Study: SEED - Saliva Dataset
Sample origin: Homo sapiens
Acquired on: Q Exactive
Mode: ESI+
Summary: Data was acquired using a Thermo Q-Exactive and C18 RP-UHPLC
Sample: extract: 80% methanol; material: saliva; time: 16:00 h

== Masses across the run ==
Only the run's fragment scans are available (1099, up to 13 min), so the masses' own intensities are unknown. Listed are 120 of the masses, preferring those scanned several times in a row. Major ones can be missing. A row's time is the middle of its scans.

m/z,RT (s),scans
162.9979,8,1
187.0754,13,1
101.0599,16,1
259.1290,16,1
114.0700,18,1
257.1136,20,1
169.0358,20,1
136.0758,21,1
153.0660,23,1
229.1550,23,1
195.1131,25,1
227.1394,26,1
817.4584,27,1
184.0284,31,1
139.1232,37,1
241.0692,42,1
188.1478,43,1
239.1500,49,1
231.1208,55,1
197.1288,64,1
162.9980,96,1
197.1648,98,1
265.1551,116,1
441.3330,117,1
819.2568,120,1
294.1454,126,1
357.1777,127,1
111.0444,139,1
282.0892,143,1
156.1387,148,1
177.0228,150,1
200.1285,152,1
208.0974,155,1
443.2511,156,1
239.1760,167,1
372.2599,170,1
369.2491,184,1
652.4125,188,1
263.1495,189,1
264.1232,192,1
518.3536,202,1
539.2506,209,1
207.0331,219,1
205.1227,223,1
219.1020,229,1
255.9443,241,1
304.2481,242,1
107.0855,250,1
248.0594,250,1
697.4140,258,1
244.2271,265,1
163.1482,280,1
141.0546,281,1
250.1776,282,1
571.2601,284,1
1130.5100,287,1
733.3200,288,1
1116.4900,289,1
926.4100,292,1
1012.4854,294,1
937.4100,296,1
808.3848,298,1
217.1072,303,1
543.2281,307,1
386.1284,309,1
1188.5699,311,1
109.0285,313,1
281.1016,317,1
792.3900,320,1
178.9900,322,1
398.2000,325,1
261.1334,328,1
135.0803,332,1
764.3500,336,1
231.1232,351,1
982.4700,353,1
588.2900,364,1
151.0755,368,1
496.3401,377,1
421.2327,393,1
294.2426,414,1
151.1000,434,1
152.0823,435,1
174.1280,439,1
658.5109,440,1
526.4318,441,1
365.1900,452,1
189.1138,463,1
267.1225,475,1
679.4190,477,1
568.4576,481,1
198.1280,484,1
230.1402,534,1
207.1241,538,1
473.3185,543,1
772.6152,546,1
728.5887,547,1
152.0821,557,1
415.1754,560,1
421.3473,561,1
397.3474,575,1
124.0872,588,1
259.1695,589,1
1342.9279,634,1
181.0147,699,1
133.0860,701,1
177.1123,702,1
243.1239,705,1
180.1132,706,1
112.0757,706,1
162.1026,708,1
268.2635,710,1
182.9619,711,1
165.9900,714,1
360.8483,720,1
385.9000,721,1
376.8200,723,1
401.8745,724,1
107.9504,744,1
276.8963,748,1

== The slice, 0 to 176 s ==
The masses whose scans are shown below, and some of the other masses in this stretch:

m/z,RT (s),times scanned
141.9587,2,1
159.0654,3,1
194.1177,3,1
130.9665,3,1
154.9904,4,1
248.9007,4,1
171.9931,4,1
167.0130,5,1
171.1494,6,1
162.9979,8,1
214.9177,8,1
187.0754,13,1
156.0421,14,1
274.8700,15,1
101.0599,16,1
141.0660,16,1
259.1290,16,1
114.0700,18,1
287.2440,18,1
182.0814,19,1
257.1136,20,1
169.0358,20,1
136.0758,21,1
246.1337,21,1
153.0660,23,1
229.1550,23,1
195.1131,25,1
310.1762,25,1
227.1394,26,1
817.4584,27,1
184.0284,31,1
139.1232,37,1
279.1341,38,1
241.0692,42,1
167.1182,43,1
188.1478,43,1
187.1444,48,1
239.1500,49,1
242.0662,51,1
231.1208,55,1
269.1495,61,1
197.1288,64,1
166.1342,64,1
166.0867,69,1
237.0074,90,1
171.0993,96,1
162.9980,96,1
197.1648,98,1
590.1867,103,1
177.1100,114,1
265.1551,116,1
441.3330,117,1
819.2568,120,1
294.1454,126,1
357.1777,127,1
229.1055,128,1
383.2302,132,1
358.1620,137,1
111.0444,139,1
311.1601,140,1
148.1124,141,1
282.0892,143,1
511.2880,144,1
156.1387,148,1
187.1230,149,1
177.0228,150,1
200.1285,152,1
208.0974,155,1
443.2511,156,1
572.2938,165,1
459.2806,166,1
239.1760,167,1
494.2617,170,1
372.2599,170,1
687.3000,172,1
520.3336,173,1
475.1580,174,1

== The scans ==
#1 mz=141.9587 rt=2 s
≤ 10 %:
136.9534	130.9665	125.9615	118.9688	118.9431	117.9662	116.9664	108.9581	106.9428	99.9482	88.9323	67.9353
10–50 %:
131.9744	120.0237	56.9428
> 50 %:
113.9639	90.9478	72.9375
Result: Likely inorganic or metal-containing ion.

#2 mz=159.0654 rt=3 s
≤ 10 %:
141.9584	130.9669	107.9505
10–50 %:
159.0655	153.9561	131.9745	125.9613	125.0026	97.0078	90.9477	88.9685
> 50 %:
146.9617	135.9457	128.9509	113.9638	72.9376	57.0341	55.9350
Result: Best ion formula, uncertain: C7H11O4+. A better scan would help confirm this. Much of the strong signal is not assigned to this ion.

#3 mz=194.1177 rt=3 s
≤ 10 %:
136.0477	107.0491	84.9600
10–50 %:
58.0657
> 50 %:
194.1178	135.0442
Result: [M]+ of C11H16NO2; best candidate, uncertain: (4-carboxyphenyl)methyl-trimethylazanium, C[N+](C)(C)Cc1ccc(C(=O)O)cc1.
Peaks: 194.1178 C11H16NO2+ precursor | 135.0442 C8H7O2+ loss of C3H9N | 58.0657 C3H8N+
Possible structures for C11H16NO2 [M]+ (probability): (4-carboxyphenyl)methyl-trimethylazanium, C[N+](C)(C)Cc1ccc(C(=O)O)cc1 0.58 | (3-carboxyphenyl)methyl-trimethylazanium, C[N+](C)(C)Cc1cccc(C(=O)O)c1 0.06 | something else 0.36

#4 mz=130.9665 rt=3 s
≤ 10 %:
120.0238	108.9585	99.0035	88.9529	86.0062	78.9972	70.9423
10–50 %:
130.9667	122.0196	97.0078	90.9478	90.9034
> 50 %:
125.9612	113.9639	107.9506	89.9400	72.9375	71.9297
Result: Likely iron adduct ion: FeC2H5NO2+.

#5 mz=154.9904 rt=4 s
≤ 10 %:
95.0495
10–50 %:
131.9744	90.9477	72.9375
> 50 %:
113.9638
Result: Likely inorganic or metal-containing ion.

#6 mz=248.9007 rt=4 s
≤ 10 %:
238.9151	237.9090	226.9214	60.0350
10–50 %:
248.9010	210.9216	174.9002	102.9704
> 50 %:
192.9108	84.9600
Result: Likely inorganic or metal-containing ion.

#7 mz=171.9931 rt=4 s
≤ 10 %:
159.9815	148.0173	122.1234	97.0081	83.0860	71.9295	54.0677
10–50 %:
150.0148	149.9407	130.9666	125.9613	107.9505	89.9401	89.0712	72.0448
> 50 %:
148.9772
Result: Likely inorganic or metal-containing ion.

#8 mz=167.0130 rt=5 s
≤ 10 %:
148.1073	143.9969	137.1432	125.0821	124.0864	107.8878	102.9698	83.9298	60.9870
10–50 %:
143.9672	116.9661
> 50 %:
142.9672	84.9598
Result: Likely inorganic or metal-containing ion.

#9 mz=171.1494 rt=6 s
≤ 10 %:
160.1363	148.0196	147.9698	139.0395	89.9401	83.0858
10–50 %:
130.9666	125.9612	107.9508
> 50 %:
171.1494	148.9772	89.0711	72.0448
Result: [M+H]+ of C9H18N2O; best candidate, uncertain: 3-Cyclohexyl-1,1-dimethylurea, CN(C)C(=O)NC1CCCCC1.

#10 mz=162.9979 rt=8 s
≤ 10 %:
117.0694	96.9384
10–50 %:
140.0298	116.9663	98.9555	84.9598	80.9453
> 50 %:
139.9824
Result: Likely inorganic or metal-containing ion.

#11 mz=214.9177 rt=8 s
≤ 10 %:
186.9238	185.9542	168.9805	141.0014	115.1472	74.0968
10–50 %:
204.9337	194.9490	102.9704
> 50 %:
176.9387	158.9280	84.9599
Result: Likely inorganic or metal-containing ion.

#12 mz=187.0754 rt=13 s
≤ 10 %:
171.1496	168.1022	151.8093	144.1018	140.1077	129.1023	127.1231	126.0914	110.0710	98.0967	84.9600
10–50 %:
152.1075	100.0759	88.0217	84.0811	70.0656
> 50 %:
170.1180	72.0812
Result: Low-mass fragments fit 152.1075 C9H14NO+, 126.0914 C7H12NO+, 98.0967 C6H12N+, 84.0811 C5H10N+, 72.0812 C4H10N+, 70.0656 C4H8N+. Possible markers: 84.0811 (lysine or pipecolate immonium), 70.0656 (proline immonium).

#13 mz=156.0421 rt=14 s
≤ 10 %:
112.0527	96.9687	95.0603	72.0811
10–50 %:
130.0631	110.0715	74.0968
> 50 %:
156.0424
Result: Likely inorganic or metal-containing ion. A better scan would help confirm this.

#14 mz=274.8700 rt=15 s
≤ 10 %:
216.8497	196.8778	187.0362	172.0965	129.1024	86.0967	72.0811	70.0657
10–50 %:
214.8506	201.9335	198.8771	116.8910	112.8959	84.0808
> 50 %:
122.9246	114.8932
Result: Likely inorganic or metal-containing ion.

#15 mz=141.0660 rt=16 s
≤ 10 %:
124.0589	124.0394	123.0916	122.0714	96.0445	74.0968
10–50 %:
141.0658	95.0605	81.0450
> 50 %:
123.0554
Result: [M+H]+ of C6H8N2O2; best candidate, uncertain: imidazole propionate, O=C(O)CCc1c[nH]cn1.
Peaks: 141.0658 C6H9N2O2+ precursor | 124.0394 C6H6NO2+ loss of NH3 | 123.0554 C6H7N2O+ loss of H2O | 95.0605 C5H7N2+ loss of CH2O2 | 81.0450 C4H5N2+ loss of C2H4O2
Possible structures for C6H8N2O2 [M+H]+ (probability): imidazole propionate, O=C(O)CCc1c[nH]cn1 0.52 | 2-(1,2-dihydropyrazin-2-yl)acetic acid, O=C(O)CC1C=NC=CN1 0.05 | something else 0.43

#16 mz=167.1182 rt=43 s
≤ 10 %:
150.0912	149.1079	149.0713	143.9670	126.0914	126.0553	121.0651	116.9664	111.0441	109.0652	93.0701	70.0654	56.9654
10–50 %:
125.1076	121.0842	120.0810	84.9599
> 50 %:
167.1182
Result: Likely formula C9H14N2O ([M+H]+, ion C9H15N2O+).
Peaks: 167.1182 C9H15N2O+ precursor | 150.0912 C9H12NO+ loss of NH3 | 149.1079 C9H13N2+ loss of H2O | 126.0914 C7H12NO+ loss of C2H3N | 125.1076 C7H13N2+ loss of C2H2O | 121.0651 C8H9O+ loss of CH6N2 | 120.0810 C8H10N+ loss of CH5NO | 109.0652 C7H9O+ loss of C2H6N2 | 93.0701 C7H9+ loss of C2H6N2O | 70.0654 C4H8N+ loss of C5H7NO

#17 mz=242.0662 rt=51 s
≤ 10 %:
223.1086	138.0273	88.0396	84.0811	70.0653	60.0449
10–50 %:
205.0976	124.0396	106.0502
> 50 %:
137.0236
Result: [M+H]+ of C10H11NO6; best candidate, uncertain: N-(2,3-Dihydroxybenzoyl)-serine, O=C(NC(CO)C(=O)O)c1cccc(O)c1O. Class: Carboxylic acids and derivatives.
Peaks: 137.0236 C7H5O3+ | 124.0396 C6H6NO2+ | 106.0502 C3H8NO3+
Possible structures for C10H11NO6 [M+H]+ (probability): N-(2,3-Dihydroxybenzoyl)-serine, O=C(NC(CO)C(=O)O)c1cccc(O)c1O 0.51 | 2-[(2,4-dihydroxybenzoyl)amino]-3-hydroxypropanoic acid, O=C(NC(CO)C(=O)O)c1ccc(O)cc1O 0.14 | 2-[(2,6-dihydroxybenzoyl)amino]-3-hydroxypropanoic acid, O=C(NC(CO)C(=O)O)c1c(O)cccc1O 0.07 | something else 0.28

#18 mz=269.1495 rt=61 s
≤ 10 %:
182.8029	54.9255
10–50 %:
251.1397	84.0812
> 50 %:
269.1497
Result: Likely formula C13H20N2O4 ([M+H]+, ion C13H21N2O4+). Class: Carboxylic acids and derivatives.
Peaks: 269.1497 C13H21N2O4+ precursor | 251.1397 C13H19N2O3+ loss of H2O | 84.0812 C5H10N+

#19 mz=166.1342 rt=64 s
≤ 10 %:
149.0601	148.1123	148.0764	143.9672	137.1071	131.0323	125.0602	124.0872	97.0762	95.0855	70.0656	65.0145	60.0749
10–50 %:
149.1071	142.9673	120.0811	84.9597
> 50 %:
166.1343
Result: Losses from the precursor: NH3 to 149.1071. Low-mass fragments fit 149.1071 C9H13N2+, 137.1071 C8H13N2+, 124.0872 C6H10N3+, 120.0811 C8H10N+, 97.0762 C5H9N2+, 95.0855 C7H11+, 70.0656 C4H8N+. Possible markers: 120.0811 (phenylalanine immonium).

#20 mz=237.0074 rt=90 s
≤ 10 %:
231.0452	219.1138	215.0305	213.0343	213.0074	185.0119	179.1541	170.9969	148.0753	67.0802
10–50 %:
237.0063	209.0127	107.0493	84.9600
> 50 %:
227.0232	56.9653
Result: Likely calcium adduct ion: CaC9H9O5+.

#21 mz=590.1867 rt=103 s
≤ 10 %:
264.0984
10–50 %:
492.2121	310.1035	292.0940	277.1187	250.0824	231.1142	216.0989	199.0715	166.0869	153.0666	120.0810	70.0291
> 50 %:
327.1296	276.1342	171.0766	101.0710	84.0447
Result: Low-mass fragments fit 171.0766 C7H11N2O3+, 166.0869 C9H12NO2+, 153.0666 C7H9N2O2+, 120.0810 C8H10N+, 101.0710 C4H9N2O+, 84.0447 C4H6NO+, 70.0291 C3H4NO+. Possible markers: 84.0447 (glutamate or glutamine fragment).

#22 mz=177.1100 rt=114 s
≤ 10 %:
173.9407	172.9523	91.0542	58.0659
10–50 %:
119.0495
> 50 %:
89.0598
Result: The ion at 89.0598 would be the monomer if this is a proton-bound dimer.

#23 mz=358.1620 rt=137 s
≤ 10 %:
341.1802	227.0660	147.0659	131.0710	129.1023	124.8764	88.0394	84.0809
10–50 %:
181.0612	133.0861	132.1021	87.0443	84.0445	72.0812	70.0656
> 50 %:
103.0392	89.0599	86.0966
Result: Best ion formula, uncertain: C15H24N3O7+.
Peaks: 227.0660 C9H11N2O5+ | 181.0612 C8H9N2O3+ | 147.0659 C6H11O4+ | 133.0861 C6H13O3+ | 132.1021 C6H14NO2+ | 131.0710 C6H11O3+ | 129.1023 C6H13N2O+ | 103.0392 C4H7O3+ | 89.0599 C4H9O2+ | 88.0394 C3H6NO2+ | 87.0443 C4H7O2+ | 86.0966 C5H12N+ | 84.0809 C5H10N+ | 84.0445 C4H6NO+ | 72.0812 C4H10N+ | 70.0656 C4H8N+
Possible structures for C15H23N3O7 [M+H]+ (probability): CCC(C)C(NC(=O)C(CC(=O)O)NC(=O)C1CCC(=O)N1)C(=O)O (in silico) 0.05 | CC(C)CC(NC(=O)C(CC(=O)O)NC(=O)C1CCC(=O)N1)C(=O)O (in silico) 0.05 | something else 0.90

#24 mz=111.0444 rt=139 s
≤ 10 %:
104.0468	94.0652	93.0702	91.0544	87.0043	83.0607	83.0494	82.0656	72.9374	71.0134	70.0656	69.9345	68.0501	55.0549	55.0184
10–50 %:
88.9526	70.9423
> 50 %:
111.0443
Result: Likely formula C6H6O2 ([M+H]+, ion C6H7O2+).

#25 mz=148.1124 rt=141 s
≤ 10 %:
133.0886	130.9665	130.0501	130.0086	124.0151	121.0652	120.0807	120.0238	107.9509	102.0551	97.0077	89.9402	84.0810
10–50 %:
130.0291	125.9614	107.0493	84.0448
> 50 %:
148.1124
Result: Best ion formula, uncertain: C10H14N+. The call may need more than this one scan.

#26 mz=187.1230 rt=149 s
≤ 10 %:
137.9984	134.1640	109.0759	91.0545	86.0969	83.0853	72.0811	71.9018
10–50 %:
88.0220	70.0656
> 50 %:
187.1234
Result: Best ion formula, uncertain: C12H15N2+. This ion alone may not settle the call.

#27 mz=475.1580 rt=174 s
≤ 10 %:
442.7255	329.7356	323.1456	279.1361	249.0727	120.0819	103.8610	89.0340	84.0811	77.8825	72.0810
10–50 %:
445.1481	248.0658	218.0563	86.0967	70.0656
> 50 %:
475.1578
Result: Losses from the precursor: CH2O to 445.1481. Low-mass fragments fit 86.0967 C5H12N+, 84.0811 C5H10N+, 72.0810 C4H10N+, 70.0656 C4H8N+. Possible markers: 86.0967 (leucine or isoleucine immonium), 70.0656 (proline immonium).

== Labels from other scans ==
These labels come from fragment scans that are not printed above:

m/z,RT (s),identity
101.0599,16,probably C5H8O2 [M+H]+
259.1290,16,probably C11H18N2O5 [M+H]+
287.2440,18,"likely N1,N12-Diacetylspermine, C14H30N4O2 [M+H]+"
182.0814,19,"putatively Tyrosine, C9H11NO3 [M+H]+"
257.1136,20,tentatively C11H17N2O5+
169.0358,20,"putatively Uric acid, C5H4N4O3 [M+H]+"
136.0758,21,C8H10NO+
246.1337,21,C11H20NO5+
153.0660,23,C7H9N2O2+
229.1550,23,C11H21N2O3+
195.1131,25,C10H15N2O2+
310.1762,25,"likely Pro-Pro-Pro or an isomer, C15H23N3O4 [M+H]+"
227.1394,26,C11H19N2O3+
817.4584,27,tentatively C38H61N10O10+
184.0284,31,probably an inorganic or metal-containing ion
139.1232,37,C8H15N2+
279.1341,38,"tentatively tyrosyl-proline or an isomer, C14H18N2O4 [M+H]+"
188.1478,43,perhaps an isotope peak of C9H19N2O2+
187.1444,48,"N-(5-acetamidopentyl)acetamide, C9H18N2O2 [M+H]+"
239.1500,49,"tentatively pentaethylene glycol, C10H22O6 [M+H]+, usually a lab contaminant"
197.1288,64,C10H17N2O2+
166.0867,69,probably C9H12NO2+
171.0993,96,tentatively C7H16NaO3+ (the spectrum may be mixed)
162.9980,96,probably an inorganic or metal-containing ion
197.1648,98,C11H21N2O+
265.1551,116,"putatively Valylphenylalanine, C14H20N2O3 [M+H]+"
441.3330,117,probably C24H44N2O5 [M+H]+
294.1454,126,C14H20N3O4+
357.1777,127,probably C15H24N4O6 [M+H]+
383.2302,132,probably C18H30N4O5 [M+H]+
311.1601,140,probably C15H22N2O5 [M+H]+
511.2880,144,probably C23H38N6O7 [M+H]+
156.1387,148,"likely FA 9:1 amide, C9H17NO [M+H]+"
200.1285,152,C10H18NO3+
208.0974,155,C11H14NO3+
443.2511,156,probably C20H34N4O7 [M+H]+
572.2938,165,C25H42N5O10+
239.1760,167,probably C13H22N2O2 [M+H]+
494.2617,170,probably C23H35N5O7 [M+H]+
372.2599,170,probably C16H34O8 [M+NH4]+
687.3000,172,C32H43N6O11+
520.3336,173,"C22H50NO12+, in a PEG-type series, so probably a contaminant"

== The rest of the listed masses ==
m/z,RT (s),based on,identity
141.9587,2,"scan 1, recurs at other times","probably an inorganic or metal-containing ion (perhaps background, or a peak's tail)"
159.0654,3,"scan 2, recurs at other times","tentatively C7H11O4+ (the spectrum may be mixed) (perhaps background, or a peak's tail)"
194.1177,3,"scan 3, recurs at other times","tentatively (4-carboxyphenyl)methyl-trimethylazanium, C11H16NO2 [M]+, usually a lab contaminant (perhaps background, or a peak's tail)"
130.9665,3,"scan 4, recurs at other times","probably an iron adduct ion (perhaps background, or a peak's tail)"
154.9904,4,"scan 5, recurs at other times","probably an inorganic or metal-containing ion (perhaps background, or a peak's tail)"
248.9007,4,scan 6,probably an inorganic or metal-containing ion
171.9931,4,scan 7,probably an inorganic or metal-containing ion
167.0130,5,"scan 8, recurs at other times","probably an inorganic or metal-containing ion (perhaps background, or a peak's tail)"
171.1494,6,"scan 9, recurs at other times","tentatively 3-Cyclohexyl-1,1-dimethylurea, C9H18N2O [M+H]+ (perhaps background, or a peak's tail)"
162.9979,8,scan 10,probably an inorganic or metal-containing ion
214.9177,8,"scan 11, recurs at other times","probably an inorganic or metal-containing ion (perhaps background, or a peak's tail)"
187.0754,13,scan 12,unknown
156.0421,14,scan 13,probably an inorganic or metal-containing ion
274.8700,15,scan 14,probably an inorganic or metal-containing ion
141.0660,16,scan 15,"tentatively imidazole propionate, C6H8N2O2 [M+H]+"
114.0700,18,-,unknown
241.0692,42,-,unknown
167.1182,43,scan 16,probably C9H14N2O [M+H]+
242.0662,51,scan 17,"tentatively N-(2,3-Dihydroxybenzoyl)-serine, C10H11NO6 [M+H]+"
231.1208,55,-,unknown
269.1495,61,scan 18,probably C13H20N2O4 [M+H]+
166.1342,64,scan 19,unknown
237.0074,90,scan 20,probably a calcium adduct ion
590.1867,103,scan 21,unknown
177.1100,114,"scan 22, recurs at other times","unknown (perhaps background, or a peak's tail)"
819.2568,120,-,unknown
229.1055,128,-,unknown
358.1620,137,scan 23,tentatively C15H24N3O7+
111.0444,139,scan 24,probably C6H6O2 [M+H]+
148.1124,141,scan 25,tentatively C10H14N+
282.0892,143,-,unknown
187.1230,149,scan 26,tentatively C12H15N2+
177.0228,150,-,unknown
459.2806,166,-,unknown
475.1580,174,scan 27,unknown